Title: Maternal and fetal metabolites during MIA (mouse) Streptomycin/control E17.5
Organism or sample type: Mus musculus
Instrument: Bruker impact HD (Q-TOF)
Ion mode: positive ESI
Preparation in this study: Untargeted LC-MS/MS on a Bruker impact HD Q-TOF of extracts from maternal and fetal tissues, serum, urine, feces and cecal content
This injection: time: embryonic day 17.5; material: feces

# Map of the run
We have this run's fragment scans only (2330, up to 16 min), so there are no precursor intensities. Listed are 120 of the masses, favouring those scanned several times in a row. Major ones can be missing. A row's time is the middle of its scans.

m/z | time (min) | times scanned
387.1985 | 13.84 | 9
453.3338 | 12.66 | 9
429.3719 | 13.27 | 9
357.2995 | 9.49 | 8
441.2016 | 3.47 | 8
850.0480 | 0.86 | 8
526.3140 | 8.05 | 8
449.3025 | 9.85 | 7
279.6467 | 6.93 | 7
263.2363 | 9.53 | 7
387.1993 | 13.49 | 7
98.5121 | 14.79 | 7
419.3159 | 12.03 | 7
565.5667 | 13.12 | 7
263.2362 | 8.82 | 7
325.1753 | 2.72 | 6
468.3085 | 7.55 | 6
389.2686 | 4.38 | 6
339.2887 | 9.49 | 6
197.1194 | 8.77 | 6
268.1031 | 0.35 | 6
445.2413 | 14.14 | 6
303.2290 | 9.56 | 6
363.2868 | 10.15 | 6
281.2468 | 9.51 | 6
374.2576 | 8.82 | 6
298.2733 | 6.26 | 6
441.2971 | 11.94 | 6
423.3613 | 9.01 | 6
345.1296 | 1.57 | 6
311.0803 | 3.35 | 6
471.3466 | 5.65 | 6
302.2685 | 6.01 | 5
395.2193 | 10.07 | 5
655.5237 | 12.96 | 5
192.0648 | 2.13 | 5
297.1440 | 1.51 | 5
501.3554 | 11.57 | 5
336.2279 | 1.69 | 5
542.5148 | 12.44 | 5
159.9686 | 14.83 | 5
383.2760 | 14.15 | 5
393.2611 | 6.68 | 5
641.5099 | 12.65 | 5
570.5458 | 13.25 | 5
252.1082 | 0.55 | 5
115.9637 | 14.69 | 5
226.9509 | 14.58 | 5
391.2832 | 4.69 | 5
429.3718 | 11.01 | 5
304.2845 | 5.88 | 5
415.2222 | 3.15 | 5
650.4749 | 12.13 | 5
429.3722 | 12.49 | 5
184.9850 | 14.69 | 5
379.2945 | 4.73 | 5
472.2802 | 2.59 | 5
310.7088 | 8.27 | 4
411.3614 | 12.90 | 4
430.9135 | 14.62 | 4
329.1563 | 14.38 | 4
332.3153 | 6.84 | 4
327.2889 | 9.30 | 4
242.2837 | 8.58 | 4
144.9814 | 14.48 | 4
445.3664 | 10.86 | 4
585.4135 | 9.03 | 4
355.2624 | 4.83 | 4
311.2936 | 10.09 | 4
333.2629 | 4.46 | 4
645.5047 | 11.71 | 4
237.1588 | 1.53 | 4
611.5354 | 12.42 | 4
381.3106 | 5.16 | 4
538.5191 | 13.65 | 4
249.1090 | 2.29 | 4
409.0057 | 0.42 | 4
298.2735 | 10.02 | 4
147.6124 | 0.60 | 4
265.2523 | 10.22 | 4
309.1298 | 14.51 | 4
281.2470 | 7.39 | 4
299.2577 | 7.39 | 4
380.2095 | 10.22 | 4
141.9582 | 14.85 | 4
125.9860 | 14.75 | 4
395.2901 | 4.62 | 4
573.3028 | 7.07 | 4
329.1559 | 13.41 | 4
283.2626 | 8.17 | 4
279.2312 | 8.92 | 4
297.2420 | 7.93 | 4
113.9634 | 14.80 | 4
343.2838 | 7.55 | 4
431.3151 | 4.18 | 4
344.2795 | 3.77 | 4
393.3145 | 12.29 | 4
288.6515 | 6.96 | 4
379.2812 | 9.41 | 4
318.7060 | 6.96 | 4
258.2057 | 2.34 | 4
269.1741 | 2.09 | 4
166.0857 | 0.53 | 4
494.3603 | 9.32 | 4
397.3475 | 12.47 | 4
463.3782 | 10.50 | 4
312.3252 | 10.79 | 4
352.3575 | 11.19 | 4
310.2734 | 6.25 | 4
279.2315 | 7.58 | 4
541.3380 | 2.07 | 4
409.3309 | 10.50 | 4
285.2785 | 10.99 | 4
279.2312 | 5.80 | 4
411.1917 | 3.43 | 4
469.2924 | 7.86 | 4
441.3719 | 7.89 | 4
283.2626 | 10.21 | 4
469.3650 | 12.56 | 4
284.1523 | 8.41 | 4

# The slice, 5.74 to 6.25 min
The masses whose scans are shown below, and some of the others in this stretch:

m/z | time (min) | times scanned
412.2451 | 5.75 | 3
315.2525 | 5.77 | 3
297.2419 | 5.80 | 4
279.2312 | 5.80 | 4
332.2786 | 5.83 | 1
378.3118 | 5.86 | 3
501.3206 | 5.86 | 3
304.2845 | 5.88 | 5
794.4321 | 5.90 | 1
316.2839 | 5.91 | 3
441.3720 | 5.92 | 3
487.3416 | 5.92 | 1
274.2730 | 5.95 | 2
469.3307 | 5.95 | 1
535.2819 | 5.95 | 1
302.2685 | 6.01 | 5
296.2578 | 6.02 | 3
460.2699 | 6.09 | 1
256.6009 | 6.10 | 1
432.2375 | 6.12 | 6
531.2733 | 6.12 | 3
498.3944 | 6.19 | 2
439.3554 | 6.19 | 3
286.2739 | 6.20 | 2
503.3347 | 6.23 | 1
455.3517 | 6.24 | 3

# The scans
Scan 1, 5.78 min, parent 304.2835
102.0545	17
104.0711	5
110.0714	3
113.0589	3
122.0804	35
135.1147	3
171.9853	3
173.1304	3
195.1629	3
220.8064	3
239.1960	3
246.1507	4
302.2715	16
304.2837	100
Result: Best ion formula, uncertain: C17H38NO3+.
Fragment ions: 102.0545 C4H8NO2+; 104.0711 C4H10NO2+; 113.0589 C6H9O2+; 122.0804 C4H12NO3+ (loss of C13H26); 304.2837 precursor

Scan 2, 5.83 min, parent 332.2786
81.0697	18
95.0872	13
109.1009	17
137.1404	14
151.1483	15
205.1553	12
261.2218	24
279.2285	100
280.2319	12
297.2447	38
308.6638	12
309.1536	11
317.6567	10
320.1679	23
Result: Best ion formula, uncertain: C18H38NO4+. Some main peaks are unassigned, so the spectrum may be mixed.

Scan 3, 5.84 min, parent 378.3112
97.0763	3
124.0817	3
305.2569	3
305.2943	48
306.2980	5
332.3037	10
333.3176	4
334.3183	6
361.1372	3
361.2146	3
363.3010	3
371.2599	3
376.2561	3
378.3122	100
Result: Candidate ion formulas, none certain: C22H40N3O2+ 0.68. Top candidate: [M+H]+ of C22H39N3O2. Assuming C22H40N3O2+: fragment formulas: 332.3037 C21H38N3+, 305.2943 C20H37N2+, 305.2569 C19H33N2O+, 97.0763 C5H9N2+.

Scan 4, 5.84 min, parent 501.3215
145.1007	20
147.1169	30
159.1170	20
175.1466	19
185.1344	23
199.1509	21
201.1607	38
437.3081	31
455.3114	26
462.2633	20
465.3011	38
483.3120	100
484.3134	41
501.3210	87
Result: Best ion formula, uncertain: C30H45O6+.

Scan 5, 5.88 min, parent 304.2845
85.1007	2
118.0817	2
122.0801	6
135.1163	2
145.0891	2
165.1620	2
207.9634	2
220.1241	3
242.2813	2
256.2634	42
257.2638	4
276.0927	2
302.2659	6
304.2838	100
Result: Likely formula C17H37NO3 ([M+H]+, ion C17H38NO3+).
Fragment ions: 85.1007 C6H13+; 122.0801 C4H12NO3+ (loss of C13H26); 135.1163 C10H15+; 256.2634 C16H34NO+ (loss of CH4O2); 304.2838 precursor

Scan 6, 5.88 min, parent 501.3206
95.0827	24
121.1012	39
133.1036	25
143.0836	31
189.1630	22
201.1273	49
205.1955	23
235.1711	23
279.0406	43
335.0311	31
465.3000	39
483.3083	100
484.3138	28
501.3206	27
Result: Composition C30H45O6+; not identified further.

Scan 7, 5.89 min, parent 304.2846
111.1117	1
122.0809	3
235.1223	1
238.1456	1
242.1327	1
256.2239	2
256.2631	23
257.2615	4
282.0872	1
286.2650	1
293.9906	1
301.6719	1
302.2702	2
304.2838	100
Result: Best ion formula, uncertain: C17H38NO3+. This scan alone may not settle the call.
Fragment ions: 122.0809 C4H12NO3+ (loss of C13H26); 256.2631 C16H34NO+ (loss of CH4O2); 304.2838 precursor

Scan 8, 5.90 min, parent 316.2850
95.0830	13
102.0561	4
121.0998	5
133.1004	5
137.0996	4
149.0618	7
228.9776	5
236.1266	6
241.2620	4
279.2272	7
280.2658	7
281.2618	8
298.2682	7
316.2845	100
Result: Best ion formula, uncertain: C18H38NO3+. This scan alone may not settle the call.

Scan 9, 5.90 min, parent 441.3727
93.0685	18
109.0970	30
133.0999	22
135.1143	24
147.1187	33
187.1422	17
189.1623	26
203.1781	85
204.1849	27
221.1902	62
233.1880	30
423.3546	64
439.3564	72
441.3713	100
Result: Composition C30H49O2+; not identified further.

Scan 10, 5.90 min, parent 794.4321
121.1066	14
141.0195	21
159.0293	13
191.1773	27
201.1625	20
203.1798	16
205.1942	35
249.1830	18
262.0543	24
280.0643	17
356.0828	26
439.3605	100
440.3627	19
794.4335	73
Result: No confident match or formula.

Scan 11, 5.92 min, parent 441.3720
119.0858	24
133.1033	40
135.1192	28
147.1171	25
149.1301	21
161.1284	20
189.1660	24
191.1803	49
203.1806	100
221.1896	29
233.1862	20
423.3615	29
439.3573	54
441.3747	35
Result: Composition C30H49O2+; not identified further.

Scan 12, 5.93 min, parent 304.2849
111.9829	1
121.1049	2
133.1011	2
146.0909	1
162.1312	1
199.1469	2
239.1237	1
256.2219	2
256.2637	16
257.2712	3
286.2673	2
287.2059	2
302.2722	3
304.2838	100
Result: Best ion formula, uncertain: C17H38NO3+.
Fragment ions: 133.1011 C10H13+; 256.2637 C16H34NO+ (loss of CH4O2); 304.2838 precursor

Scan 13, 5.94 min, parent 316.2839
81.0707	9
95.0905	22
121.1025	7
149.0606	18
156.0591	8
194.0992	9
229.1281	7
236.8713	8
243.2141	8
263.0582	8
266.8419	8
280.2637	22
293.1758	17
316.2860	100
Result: Precursor loses 2 H2O to 280.2637.

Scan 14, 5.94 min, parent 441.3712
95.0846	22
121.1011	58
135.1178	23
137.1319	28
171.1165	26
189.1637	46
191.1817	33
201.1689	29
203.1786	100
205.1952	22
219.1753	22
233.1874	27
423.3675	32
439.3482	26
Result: Composition C30H49O2+; not identified further. Some main peaks are unassigned, so the spectrum may be mixed.

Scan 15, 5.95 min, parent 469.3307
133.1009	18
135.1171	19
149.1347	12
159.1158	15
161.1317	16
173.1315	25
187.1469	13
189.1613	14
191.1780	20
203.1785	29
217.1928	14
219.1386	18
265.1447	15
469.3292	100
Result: Composition C30H45O4+; not identified further. Class: Prenol lipids.
Fragment ions: 133.1009 C10H13+; 135.1171 C10H15+; 159.1158 C12H15+; 161.1317 C12H17+; 173.1315 C13H17+; 187.1469 C14H19+; 191.1780 C14H23+; 203.1785 C15H23+; 469.3292 precursor

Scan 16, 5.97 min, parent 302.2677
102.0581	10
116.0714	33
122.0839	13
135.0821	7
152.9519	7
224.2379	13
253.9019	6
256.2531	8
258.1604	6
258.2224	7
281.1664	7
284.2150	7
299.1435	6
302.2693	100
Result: Composition C17H36NO3+; not identified further. This scan alone may not settle the call.

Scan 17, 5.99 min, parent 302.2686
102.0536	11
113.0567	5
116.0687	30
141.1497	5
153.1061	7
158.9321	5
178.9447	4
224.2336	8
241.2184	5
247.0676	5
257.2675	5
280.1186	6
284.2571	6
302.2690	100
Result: Best ion formula, uncertain: C17H36NO3+.

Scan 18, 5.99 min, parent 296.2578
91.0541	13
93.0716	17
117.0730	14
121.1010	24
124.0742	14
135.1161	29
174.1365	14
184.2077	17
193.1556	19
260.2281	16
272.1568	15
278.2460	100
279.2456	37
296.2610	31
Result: Composition C18H34NO2+; not identified further.

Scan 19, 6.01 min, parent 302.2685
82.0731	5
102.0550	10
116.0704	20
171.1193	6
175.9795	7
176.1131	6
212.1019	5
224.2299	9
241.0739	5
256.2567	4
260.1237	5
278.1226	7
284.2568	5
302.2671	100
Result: Composition C17H36NO3+; not identified further.

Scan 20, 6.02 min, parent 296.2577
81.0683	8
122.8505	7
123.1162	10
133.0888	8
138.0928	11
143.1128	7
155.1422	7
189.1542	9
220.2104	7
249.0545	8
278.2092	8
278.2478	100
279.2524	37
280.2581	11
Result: Likely formula C18H33NO2 ([M+H]+, ion C18H34NO2+).
Fragment ions: 123.1162 C9H15+ (loss of C9H19NO2); 155.1422 C10H19O+ (loss of C8H15NO); 278.2478 C18H32NO+ (loss of H2O)

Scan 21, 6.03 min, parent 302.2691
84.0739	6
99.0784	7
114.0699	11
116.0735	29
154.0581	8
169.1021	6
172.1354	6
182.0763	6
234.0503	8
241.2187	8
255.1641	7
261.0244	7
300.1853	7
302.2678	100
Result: Composition C17H36NO3+; not identified further. This scan alone may not settle the call.

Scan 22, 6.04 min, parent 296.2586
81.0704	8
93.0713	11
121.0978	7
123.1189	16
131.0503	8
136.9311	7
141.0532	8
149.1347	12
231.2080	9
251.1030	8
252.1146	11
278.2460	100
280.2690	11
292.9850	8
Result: Composition C18H34NO2+; not identified further.
Fragment ions: 81.0704 C6H9+; 278.2460 C18H32NO+ (loss of H2O)

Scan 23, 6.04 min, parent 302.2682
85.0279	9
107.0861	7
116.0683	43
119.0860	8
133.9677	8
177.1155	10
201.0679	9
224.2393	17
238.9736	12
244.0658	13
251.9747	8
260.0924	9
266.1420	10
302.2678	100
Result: Best ion formula, uncertain: C17H36NO3+.

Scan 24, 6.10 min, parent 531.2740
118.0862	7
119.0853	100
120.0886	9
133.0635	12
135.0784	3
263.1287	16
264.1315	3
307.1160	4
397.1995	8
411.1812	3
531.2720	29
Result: Low-mass fragments fit 119.0853 C9H11+, 118.0862 C5H12NO2+.

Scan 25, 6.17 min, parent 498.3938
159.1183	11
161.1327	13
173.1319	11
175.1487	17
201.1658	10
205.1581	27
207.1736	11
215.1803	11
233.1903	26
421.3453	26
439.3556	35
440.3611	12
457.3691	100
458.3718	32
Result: Best ion formula, uncertain: C32H52NO3+.

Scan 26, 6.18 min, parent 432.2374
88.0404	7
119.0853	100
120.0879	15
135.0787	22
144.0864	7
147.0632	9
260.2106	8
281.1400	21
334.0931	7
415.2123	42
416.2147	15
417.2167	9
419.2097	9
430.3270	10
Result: Best ion formula, uncertain: C24H34NO6+.
Fragment ions: 119.0853 C9H11+; 281.1400 C18H19NO2+•; 415.2123 C24H31O6+ (loss of NH3)

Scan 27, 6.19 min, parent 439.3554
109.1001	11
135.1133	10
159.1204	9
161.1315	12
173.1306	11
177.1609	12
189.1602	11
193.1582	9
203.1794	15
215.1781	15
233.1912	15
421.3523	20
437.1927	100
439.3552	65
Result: Composition C30H47O2+; not identified further.

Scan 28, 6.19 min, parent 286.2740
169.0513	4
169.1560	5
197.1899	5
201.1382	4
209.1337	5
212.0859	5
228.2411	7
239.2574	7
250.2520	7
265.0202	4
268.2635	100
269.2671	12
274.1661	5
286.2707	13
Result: Likely formula C17H35NO2 ([M+H]+, ion C17H36NO2+). This scan alone may not settle the call.
Fragment ions: 197.1899 C13H25O+ (loss of C4H11NO); 250.2520 C17H32N+ (loss of 2 H2O); 268.2635 C17H34NO+ (loss of H2O); 286.2707 precursor

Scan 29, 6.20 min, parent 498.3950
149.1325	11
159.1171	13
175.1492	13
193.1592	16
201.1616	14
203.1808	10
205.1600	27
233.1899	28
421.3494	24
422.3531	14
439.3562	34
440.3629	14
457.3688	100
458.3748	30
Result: Low-mass fragments fit 159.1171 C12H15+, 149.1325 C11H17+.

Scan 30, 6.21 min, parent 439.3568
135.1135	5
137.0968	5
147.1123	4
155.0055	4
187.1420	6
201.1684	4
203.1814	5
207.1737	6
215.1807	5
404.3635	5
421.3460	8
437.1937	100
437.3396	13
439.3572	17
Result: Best ion formula, uncertain: C30H47O2+. Some main peaks are unassigned, so the spectrum may be mixed.

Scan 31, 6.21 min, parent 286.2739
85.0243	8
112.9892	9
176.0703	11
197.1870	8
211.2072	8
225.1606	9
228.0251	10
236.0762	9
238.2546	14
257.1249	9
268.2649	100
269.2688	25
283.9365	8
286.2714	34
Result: Composition C17H36NO2+; not identified further.

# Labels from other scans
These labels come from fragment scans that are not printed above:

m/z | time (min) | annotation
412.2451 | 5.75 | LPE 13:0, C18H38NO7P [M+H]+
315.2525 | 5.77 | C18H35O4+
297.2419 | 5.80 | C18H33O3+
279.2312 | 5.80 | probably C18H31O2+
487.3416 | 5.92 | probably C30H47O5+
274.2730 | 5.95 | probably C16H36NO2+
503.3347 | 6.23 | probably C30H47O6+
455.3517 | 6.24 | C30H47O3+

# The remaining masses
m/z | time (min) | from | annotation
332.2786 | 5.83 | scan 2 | tentatively C18H38NO4+ (the spectrum may be mixed)
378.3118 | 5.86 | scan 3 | no label
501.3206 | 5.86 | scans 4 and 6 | tentatively C30H45O6+
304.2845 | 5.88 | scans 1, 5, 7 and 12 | probably C17H37NO3 [M+H]+
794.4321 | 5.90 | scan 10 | no label
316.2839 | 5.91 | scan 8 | tentatively C18H38NO3+
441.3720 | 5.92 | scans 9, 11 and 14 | probably C30H49O2+
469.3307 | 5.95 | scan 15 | C30H45O4+
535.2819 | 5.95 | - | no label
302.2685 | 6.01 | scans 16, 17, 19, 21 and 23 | probably C17H36NO3+
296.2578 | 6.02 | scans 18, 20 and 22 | probably C18H33NO2 [M+H]+
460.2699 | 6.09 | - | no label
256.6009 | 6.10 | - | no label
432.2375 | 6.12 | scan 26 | tentatively C24H34NO6+
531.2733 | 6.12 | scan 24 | no label
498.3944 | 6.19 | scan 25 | tentatively C32H52NO3+
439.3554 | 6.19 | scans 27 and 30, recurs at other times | probably C30H47O2+ (perhaps background, or a peak's tail)
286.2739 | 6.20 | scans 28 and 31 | probably C17H35NO2 [M+H]+